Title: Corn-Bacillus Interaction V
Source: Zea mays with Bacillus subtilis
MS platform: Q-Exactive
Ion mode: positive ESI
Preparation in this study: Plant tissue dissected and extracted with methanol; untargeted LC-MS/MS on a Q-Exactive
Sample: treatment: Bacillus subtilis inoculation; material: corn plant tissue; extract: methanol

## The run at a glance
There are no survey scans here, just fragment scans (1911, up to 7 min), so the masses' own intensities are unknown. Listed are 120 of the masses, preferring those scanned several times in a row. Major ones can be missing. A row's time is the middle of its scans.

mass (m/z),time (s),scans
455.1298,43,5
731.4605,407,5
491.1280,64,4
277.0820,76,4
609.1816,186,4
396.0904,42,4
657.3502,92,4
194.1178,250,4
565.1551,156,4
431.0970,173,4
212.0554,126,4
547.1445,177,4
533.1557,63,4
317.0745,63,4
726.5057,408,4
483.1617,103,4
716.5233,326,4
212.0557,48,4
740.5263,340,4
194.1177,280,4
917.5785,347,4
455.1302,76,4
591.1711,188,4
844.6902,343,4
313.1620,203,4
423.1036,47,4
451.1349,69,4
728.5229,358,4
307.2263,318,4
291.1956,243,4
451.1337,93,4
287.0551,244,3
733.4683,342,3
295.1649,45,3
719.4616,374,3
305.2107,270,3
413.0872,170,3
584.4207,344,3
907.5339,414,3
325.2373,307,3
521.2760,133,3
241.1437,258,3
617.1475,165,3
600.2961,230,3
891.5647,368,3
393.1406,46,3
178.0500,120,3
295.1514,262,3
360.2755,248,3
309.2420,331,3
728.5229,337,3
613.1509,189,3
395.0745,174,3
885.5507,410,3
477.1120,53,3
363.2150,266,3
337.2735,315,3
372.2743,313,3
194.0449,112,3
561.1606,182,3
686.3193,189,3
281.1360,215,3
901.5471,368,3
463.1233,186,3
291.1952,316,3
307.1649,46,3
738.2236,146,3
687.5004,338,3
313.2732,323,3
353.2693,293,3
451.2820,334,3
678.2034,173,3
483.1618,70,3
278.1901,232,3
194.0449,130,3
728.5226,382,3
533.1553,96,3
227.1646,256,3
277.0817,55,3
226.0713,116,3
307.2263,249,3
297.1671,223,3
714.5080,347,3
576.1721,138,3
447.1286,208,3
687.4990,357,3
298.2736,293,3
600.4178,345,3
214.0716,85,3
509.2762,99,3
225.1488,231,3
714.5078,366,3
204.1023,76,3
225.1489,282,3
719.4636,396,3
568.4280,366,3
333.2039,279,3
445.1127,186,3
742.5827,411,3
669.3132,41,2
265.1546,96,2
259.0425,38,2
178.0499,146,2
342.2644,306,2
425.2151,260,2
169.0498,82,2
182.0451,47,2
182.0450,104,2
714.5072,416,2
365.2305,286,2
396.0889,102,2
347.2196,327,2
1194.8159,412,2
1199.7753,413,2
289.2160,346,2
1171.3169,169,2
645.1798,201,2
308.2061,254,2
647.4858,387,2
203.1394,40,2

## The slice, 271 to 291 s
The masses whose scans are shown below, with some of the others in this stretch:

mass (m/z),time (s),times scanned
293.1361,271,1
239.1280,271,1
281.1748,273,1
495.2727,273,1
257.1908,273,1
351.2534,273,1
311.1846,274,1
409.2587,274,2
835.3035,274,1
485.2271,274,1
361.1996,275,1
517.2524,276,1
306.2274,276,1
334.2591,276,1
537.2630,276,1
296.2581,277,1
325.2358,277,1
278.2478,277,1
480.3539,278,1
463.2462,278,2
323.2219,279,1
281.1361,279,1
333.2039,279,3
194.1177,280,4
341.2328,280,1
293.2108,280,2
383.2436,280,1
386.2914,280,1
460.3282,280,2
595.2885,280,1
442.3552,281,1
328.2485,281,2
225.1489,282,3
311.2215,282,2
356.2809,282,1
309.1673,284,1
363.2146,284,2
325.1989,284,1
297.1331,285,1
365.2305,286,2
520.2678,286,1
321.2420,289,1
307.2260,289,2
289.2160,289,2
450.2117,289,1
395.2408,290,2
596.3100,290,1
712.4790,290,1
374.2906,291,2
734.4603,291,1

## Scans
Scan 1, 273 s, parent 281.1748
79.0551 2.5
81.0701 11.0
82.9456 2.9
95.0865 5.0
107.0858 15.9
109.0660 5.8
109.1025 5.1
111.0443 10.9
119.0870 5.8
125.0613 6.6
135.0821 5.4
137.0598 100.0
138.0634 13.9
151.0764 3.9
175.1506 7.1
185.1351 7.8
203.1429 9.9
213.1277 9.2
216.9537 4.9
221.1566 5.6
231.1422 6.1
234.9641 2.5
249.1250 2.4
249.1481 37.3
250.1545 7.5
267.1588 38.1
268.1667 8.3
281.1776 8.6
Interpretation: Ion C16H25O4+, likely [M+H]+ of C16H24O4; structure open. Estimated probability 0.85.
Peak assignments:
  m/z 81.0701 C6H9+
  m/z 95.0865 C7H11+ (C9H14O4 lost)
  m/z 107.0858 C8H11+ (C8H14O4 lost)
  m/z 111.0443 C6H7O2+ (C10H18O2 lost)
  m/z 137.0598 C8H9O2+ (C8H16O2 lost)
  m/z 203.1429 C14H19O+ (C2H6O3 lost)
  m/z 213.1277 C15H17O+
  m/z 249.1481 C15H21O3+ (CH4O lost)
  m/z 267.1588 C15H23O4+ (CH2 lost)
  m/z 281.1776 C16H25O4+ (precursor)

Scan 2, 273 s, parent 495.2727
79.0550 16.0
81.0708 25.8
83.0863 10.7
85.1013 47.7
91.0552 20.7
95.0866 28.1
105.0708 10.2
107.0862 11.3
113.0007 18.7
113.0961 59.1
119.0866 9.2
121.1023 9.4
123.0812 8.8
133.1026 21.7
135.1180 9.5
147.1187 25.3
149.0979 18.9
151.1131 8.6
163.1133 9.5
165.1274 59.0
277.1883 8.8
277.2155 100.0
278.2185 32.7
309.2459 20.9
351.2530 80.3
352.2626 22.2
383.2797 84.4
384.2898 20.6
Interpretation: Low-mass fragments fit 165.1274 C11H17O+, 123.0812 C8H11O+, 113.0961 C7H13O+, 107.0862 C8H11+, 85.1013 C6H13+, 83.0863 C6H11+, 79.0550 C6H7+. Formula: undetermined. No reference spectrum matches.

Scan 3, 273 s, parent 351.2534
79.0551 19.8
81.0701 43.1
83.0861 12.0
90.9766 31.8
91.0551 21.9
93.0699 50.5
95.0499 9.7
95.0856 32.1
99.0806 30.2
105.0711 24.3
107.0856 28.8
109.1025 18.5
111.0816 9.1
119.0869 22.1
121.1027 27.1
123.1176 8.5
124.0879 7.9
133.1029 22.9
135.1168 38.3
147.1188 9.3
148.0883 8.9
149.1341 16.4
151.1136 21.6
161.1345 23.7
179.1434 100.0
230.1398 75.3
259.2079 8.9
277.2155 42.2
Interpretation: Ion formula probably C21H35O4+. A better scan would help confirm this. Estimated probability 0.84.
Peak assignments:
  m/z 79.0551 C6H7+
  m/z 81.0701 C6H9+
  m/z 83.0861 C6H11+
  m/z 91.0551 C7H7+
  m/z 93.0699 C7H9+
  m/z 95.0499 C6H7O+
  m/z 95.0856 C7H11+
  m/z 99.0806 C6H11O+
  m/z 107.0856 C8H11+
  m/z 123.1176 C9H15+
  m/z 135.1168 C10H15+
  m/z 179.1434 C12H19O+ (C9H16O3 lost)
  m/z 277.2155 C18H29O2+ (C3H6O2 lost)

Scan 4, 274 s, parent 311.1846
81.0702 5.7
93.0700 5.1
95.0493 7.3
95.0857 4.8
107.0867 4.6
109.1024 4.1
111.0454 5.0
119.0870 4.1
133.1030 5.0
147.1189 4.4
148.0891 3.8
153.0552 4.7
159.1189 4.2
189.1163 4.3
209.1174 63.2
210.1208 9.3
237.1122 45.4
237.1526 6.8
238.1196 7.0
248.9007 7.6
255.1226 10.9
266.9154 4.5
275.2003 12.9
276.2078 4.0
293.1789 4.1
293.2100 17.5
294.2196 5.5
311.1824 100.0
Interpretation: Mass differences fit C4H8 to 255.1226. Low-mass fragments fit 153.0552 C8H9O3+, 95.0857 C7H11+, 95.0493 C6H7O+, 93.0700 C7H9+, 81.0702 C6H9+. Candidate ion formulas, none certain: C17H27O5+ 0.16. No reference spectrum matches.

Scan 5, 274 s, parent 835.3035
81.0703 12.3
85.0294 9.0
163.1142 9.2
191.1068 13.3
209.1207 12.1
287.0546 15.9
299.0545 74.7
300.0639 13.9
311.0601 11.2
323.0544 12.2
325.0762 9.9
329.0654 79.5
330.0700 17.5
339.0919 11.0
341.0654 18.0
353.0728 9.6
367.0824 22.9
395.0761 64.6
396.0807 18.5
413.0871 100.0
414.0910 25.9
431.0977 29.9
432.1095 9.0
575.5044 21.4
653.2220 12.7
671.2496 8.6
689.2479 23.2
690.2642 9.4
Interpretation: Mass differences fit C6H10O4 to 689.2479. Low-mass fragments fit 81.0703 C6H9+. Formula: undetermined. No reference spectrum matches.

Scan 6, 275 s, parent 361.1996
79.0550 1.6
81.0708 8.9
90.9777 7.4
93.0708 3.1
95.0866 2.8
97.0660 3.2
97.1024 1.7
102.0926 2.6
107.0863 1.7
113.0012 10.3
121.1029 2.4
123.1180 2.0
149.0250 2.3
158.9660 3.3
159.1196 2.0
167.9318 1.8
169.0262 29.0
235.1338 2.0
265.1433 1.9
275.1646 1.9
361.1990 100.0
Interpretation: Low-mass fragments fit 107.0863 C8H11+, 79.0550 C6H7+. Formula: undetermined. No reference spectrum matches.

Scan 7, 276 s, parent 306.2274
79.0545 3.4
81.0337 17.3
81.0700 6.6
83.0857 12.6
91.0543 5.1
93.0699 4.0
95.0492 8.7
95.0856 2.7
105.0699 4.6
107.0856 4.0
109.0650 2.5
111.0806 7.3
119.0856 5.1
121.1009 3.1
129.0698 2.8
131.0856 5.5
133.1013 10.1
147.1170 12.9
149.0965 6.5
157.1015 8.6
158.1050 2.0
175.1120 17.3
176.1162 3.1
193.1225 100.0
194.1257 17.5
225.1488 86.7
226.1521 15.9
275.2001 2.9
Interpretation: Ion formula probably C15H32NO5+. This spectrum alone may not be enough to confirm it. Estimated probability 0.53.
Peak assignments:
  m/z 81.0337 C5H5O+
  m/z 81.0700 C6H9+
  m/z 83.0857 C6H11+
  m/z 91.0543 C7H7+
  m/z 95.0492 C6H7O+
  m/z 105.0699 C8H9+
  m/z 107.0856 C8H11+
  m/z 111.0806 C7H11O+
  m/z 119.0856 C9H11+
  m/z 131.0856 C10H11+
  m/z 133.1013 C10H13+
  m/z 147.1170 C11H15+
  m/z 149.0965 C10H13O+
  m/z 157.1015 C12H13+
  m/z 175.1120 C12H15O+
  m/z 193.1225 C12H17O2+
  m/z 225.1488 C13H21O3+

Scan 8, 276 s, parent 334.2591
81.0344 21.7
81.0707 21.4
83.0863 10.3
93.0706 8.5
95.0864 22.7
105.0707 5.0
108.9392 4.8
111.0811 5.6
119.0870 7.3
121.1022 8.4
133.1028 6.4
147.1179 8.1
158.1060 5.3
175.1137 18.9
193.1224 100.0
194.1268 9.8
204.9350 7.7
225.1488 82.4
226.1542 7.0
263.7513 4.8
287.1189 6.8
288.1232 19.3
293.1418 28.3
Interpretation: Low-mass fragments fit 111.0811 C7H11O+, 93.0706 C7H9+, 83.0863 C6H11+. Formula: undetermined. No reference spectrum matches.

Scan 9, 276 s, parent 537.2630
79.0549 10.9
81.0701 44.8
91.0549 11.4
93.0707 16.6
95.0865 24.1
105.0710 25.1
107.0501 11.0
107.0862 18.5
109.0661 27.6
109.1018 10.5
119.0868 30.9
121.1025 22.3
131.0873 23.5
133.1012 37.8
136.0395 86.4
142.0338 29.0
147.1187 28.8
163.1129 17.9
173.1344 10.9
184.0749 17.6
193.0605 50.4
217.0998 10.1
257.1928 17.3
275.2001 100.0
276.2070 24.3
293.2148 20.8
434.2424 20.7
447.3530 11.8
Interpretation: Low-mass fragments fit 133.1012 C10H13+, 109.1018 C8H13+, 107.0862 C8H11+, 93.0707 C7H9+, 91.0549 C7H7+, 81.0701 C6H9+, 79.0549 C6H7+. Formula: undetermined. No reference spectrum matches.

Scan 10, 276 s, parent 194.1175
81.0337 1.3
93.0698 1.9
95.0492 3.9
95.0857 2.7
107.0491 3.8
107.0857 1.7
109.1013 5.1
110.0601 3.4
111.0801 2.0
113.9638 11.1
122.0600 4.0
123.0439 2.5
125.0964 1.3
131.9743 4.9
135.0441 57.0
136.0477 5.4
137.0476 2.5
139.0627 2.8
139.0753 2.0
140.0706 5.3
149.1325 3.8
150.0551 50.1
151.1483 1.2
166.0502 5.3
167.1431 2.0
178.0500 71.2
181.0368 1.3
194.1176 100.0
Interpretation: Composition C11H16NO2+; not identified further. Estimated probability 0.97.
Peak assignments:
  m/z 95.0492 C6H7O+ (C5H9NO lost)
  m/z 107.0491 C7H7O+ (C4H9NO lost)
  m/z 109.1013 C8H13+ (C3H3NO2 lost)
  m/z 110.0601 C6H8NO+ (C5H8O lost)
  m/z 122.0600 C7H8NO+ (C4H8O lost)
  m/z 135.0441 C8H7O2+ (C3H9N lost)
  m/z 140.0706 C7H10NO2+ (C4H6 lost)
  m/z 150.0551 C8H8NO2+ (C3H8 lost)
  m/z 194.1176 C11H16NO2+ (precursor)

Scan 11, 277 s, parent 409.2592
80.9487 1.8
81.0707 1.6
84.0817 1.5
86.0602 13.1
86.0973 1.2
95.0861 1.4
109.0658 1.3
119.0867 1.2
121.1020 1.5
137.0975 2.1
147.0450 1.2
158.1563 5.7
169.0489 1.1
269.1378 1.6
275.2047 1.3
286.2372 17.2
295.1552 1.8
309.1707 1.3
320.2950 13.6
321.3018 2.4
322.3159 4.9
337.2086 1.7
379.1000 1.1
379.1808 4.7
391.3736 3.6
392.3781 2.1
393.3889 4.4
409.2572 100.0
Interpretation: Ion formula probably C23H37O6+. A better scan would help confirm this.

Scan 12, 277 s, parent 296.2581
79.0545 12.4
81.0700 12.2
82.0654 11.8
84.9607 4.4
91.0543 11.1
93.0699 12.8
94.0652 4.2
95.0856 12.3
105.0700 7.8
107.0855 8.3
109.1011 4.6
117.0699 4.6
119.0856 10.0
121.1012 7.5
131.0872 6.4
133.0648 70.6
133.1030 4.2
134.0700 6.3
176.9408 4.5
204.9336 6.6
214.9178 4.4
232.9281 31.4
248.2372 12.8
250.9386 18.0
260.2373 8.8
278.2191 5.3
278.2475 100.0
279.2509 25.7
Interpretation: A weak lead: SPB 18:3;O2, C18H33NO2, [M+H]+. Estimated probability 0.51.
Peak assignments:
  m/z 79.0545 C6H7+
  m/z 81.0700 C6H9+
  m/z 82.0654 C5H8N+
  m/z 91.0543 C7H7+
  m/z 93.0699 C7H9+
  m/z 94.0652 C6H8N+
  m/z 95.0856 C7H11+
  m/z 105.0700 C8H9+
  m/z 107.0855 C8H11+ (C10H23NO2 lost)
  m/z 109.1011 C8H13+ (C10H21NO2 lost)
  m/z 117.0699 C9H9+
  m/z 119.0856 C9H11+
  m/z 121.1012 C9H13+ (C9H21NO2 lost)
  m/z 133.0648 C9H9O+
  m/z 248.2372 C17H30N+ (CH4O2 lost)
  m/z 260.2373 C18H30N+ (2 H2O lost)
  m/z 278.2475 C18H32NO+ (H2O lost)

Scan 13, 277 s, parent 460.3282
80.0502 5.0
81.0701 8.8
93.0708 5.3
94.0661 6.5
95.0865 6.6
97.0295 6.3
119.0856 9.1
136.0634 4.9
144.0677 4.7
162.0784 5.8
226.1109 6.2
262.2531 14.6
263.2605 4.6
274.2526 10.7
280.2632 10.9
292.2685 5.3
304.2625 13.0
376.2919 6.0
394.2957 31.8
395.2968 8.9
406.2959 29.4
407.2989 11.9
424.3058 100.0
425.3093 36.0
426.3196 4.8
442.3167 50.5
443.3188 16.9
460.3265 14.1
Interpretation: Composition C24H46NO7+; not identified further. Estimated probability 0.96.
Peak assignments:
  m/z 80.0502 C5H6N+
  m/z 81.0701 C6H9+
  m/z 93.0708 C7H9+
  m/z 94.0661 C6H8N+
  m/z 95.0865 C7H11+
  m/z 119.0856 C9H11+
  m/z 262.2531 C18H32N+ (C6H14O7 lost)
  m/z 280.2632 C18H34NO+ (C6H12O6 lost)
  m/z 394.2957 C23H40NO4+
  m/z 406.2959 C24H40NO4+ (3 H2O lost)
  m/z 424.3058 C24H42NO5+ (2 H2O lost)
  m/z 442.3167 C24H44NO6+ (H2O lost)
  m/z 460.3265 C24H46NO7+ (precursor)

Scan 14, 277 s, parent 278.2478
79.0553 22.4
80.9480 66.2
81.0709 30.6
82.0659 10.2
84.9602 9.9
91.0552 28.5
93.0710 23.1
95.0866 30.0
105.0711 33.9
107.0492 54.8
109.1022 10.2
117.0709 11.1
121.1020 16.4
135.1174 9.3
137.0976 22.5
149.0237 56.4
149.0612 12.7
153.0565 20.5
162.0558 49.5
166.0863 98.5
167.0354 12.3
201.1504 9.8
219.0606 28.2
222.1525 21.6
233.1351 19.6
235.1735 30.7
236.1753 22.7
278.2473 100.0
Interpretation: Composition C18H32NO+; not identified further. A better scan would help confirm this.

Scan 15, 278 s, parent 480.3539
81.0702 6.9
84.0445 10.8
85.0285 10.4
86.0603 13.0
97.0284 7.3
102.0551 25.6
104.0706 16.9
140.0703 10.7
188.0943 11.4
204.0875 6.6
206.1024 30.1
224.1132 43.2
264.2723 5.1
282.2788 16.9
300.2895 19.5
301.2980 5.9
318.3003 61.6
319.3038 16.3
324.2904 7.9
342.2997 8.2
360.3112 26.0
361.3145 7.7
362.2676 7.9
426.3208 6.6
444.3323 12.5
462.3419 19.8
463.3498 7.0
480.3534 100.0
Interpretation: Ion C24H50NO8+, likely [M+H]+ of C24H49NO8; structure open. A better scan would help confirm this. Estimated probability 0.89.
Peak assignments:
  m/z 81.0702 C6H9+
  m/z 84.0445 C4H6NO+
  m/z 85.0285 C4H5O2+
  m/z 86.0603 C4H8NO+
  m/z 97.0284 C5H5O2+
  m/z 102.0551 C4H8NO2+
  m/z 104.0706 C4H10NO2+
  m/z 140.0703 C7H10NO2+
  m/z 204.0875 C8H14NO5+
  m/z 206.1024 C8H16NO5+
  m/z 224.1132 C8H18NO6+
  m/z 282.2788 C18H36NO+ (C6H14O7 lost)
  m/z 300.2895 C18H38NO2+ (C6H12O6 lost)
  m/z 318.3003 C18H40NO3+ (C6H10O5 lost)
  m/z 342.2997 C20H40NO3+ (C4H10O5 lost)
  m/z 360.3112 C20H42NO4+ (C4H8O4 lost)
  m/z 362.2676 C22H36NO3+
  m/z 426.3208 C24H44NO5+ (3 H2O lost)
  m/z 444.3323 C24H46NO6+ (2 H2O lost)
  m/z 462.3419 C24H48NO7+ (H2O lost)
  m/z 480.3534 C24H50NO8+ (precursor)

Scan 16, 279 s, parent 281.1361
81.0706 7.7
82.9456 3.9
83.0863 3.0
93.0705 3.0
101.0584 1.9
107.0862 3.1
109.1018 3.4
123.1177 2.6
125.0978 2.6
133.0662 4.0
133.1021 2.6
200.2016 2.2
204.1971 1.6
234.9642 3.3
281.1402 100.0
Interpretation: Low-mass fragments fit 109.1018 C8H13+, 107.0862 C8H11+, 93.0705 C7H9+, 83.0863 C6H11+, 81.0706 C6H9+. Formula: undetermined. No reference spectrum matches.

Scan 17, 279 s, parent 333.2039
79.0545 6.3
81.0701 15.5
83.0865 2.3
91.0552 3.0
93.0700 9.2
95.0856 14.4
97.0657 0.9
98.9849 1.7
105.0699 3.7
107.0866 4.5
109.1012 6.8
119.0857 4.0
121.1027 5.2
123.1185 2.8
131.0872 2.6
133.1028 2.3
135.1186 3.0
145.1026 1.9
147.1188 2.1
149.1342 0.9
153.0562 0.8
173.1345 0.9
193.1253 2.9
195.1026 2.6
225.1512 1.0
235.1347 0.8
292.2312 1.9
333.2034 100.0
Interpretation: Ion formula probably C18H30NaO4+. Estimated probability 0.56.
Peak assignments:
  m/z 79.0545 C6H7+
  m/z 81.0701 C6H9+
  m/z 83.0865 C6H11+
  m/z 91.0552 C7H7+
  m/z 93.0700 C7H9+
  m/z 95.0856 C7H11+
  m/z 97.0657 C6H9O+
  m/z 105.0699 C8H9+
  m/z 109.1012 C8H13+
  m/z 119.0857 C9H11+
  m/z 195.1026 C11H15O3+ (C7H15NaO lost)
  m/z 333.2034 C18H30NaO4+ (precursor)

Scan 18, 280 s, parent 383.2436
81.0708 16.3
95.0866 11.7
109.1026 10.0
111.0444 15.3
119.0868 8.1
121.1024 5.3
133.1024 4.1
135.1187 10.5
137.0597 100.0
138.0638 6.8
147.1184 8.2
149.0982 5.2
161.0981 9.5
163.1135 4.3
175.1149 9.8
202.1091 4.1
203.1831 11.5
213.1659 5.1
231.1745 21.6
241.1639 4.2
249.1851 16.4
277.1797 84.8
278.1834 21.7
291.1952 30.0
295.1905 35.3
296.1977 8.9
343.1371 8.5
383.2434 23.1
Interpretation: Ion C21H35O6+, likely [M+H]+ of C21H34O6; structure open. Estimated probability 0.79.
Peak assignments:
  m/z 81.0708 C6H9+
  m/z 111.0444 C6H7O2+
  m/z 137.0597 C8H9O2+
  m/z 231.1745 C16H23O+ (C5H12O5 lost)
  m/z 249.1851 C16H25O2+ (C5H10O4 lost)
  m/z 277.1797 C17H25O3+ (C4H10O3 lost)
  m/z 291.1952 C18H27O3+ (C3H8O3 lost)
  m/z 295.1905 C17H27O4+ (C4H8O2 lost)
  m/z 383.2434 C21H35O6+ (precursor)

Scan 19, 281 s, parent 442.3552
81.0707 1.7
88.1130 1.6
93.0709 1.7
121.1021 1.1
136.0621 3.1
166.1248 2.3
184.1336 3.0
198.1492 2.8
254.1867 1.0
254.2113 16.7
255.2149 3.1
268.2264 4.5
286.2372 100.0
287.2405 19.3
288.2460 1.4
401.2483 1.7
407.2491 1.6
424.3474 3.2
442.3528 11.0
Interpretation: Ion formula probably C25H48NO5+. Estimated probability 0.69.
Peak assignments:
  m/z 254.2113 C15H28NO2+ (C10H20O3 lost)
  m/z 268.2264 C16H30NO2+ (C9H18O3 lost)
  m/z 286.2372 C16H32NO3+ (C9H16O2 lost)
  m/z 442.3528 C25H48NO5+ (precursor)

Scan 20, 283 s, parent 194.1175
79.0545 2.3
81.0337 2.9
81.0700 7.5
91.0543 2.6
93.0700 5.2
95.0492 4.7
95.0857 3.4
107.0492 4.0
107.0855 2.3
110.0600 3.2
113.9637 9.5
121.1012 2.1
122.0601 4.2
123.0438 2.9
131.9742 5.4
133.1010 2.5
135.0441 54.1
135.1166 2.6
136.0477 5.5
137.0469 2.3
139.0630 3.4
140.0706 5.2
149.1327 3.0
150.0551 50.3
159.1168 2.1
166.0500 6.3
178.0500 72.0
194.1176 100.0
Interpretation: Composition C11H16NO2+; not identified further. Estimated probability 0.97.
Peak assignments:
  m/z 81.0337 C5H5O+ (C6H11NO lost)
  m/z 81.0700 C6H9+ (C5H7NO2 lost)
  m/z 93.0700 C7H9+ (C4H7NO2 lost)
  m/z 95.0492 C6H7O+ (C5H9NO lost)
  m/z 95.0857 C7H11+ (C4H5NO2 lost)
  m/z 107.0492 C7H7O+ (C4H9NO lost)
  m/z 110.0600 C6H8NO+ (C5H8O lost)
  m/z 122.0601 C7H8NO+ (C4H8O lost)
  m/z 123.0438 C7H7O2+ (C4H9N lost)
  m/z 135.0441 C8H7O2+ (C3H9N lost)
  m/z 140.0706 C7H10NO2+ (C4H6 lost)
  m/z 150.0551 C8H8NO2+ (C3H8 lost)
  m/z 194.1176 C11H16NO2+ (precursor)

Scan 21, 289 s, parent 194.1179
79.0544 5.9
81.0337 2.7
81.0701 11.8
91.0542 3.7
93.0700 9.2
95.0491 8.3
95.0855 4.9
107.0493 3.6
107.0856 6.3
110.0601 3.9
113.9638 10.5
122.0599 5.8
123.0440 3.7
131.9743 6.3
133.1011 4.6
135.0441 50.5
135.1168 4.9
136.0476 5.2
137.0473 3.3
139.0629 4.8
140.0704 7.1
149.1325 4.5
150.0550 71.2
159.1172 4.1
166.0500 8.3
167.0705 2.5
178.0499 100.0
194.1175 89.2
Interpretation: Composition C11H16NO2+; not identified further. Estimated probability 0.97.
Peak assignments:
  m/z 79.0544 C6H7+ (C5H9NO2 lost)
  m/z 81.0701 C6H9+ (C5H7NO2 lost)
  m/z 93.0700 C7H9+ (C4H7NO2 lost)
  m/z 95.0491 C6H7O+ (C5H9NO lost)
  m/z 95.0855 C7H11+ (C4H5NO2 lost)
  m/z 107.0856 C8H11+ (C3H5NO2 lost)
  m/z 122.0599 C7H8NO+ (C4H8O lost)
  m/z 133.1011 C10H13+ (CH3NO2 lost)
  m/z 135.0441 C8H7O2+ (C3H9N lost)
  m/z 135.1168 C10H15+ (CHNO2 lost)
  m/z 140.0704 C7H10NO2+ (C4H6 lost)
  m/z 150.0550 C8H8NO2+ (C3H8 lost)
  m/z 194.1175 C11H16NO2+ (precursor)

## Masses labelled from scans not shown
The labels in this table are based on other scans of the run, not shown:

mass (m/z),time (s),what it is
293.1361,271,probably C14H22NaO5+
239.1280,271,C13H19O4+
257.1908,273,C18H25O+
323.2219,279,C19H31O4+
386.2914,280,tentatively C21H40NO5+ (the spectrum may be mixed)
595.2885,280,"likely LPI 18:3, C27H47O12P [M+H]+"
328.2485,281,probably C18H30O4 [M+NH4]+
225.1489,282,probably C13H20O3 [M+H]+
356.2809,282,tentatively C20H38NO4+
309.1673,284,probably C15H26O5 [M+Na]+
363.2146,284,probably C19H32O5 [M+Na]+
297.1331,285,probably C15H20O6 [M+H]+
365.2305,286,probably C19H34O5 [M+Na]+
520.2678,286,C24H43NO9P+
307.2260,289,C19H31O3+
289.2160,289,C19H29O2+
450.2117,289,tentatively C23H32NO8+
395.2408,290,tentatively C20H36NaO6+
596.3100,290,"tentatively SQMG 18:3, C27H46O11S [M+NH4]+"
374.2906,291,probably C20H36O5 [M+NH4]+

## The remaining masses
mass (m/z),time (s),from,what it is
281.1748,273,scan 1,probably C16H24O4 [M+H]+
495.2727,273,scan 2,unassigned
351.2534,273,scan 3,tentatively C21H35O4+
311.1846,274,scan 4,unassigned
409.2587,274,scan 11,tentatively C23H37O6+
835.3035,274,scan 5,unassigned
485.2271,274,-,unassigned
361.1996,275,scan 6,unassigned
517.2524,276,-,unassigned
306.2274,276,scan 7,tentatively C15H32NO5+
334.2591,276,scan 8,unassigned
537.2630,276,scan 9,unassigned
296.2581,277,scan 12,"tentatively SPB 18:3;O2, C18H33NO2 [M+H]+"
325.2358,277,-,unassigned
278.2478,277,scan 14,probably C18H32NO+
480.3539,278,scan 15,probably C24H49NO8 [M+H]+
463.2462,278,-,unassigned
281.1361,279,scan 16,unassigned
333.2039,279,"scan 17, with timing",probably [M+Na]+ of the molecule that gives 328.2485 (C18H30O4)
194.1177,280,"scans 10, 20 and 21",C11H16NO2+
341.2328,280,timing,probably [M+H]+ of the molecule that gives 363.2146 (C19H32O5)
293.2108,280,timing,probably [M+H-H2O]+ of the molecule that gives 328.2485 (C18H30O4)
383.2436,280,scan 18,probably C21H34O6 [M+H]+
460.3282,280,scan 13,C24H46NO7+
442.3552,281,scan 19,tentatively C25H48NO5+
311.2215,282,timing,probably [M+H]+ of the molecule that gives 328.2485 (C18H30O4)
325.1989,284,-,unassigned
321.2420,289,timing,probably [M+H-2H2O]+ of the molecule that gives 374.2906 (C20H36O5)
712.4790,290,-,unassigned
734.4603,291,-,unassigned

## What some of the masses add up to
- At 281 s, 4 masses probably come from one molecule, C18H30O4: 328.2485 [M+NH4]+, 311.2215 [M+H]+, 333.2039 [M+Na]+ and 293.2108 [M+H-H2O]+.
- At 284 s, 2 masses probably come from one molecule, C19H32O5: 363.2146 [M+Na]+ and 341.2328 [M+H]+.
- At 291 s, 2 masses probably come from one molecule, C20H36O5: 374.2906 [M+NH4]+ and 321.2420 [M+H-2H2O]+.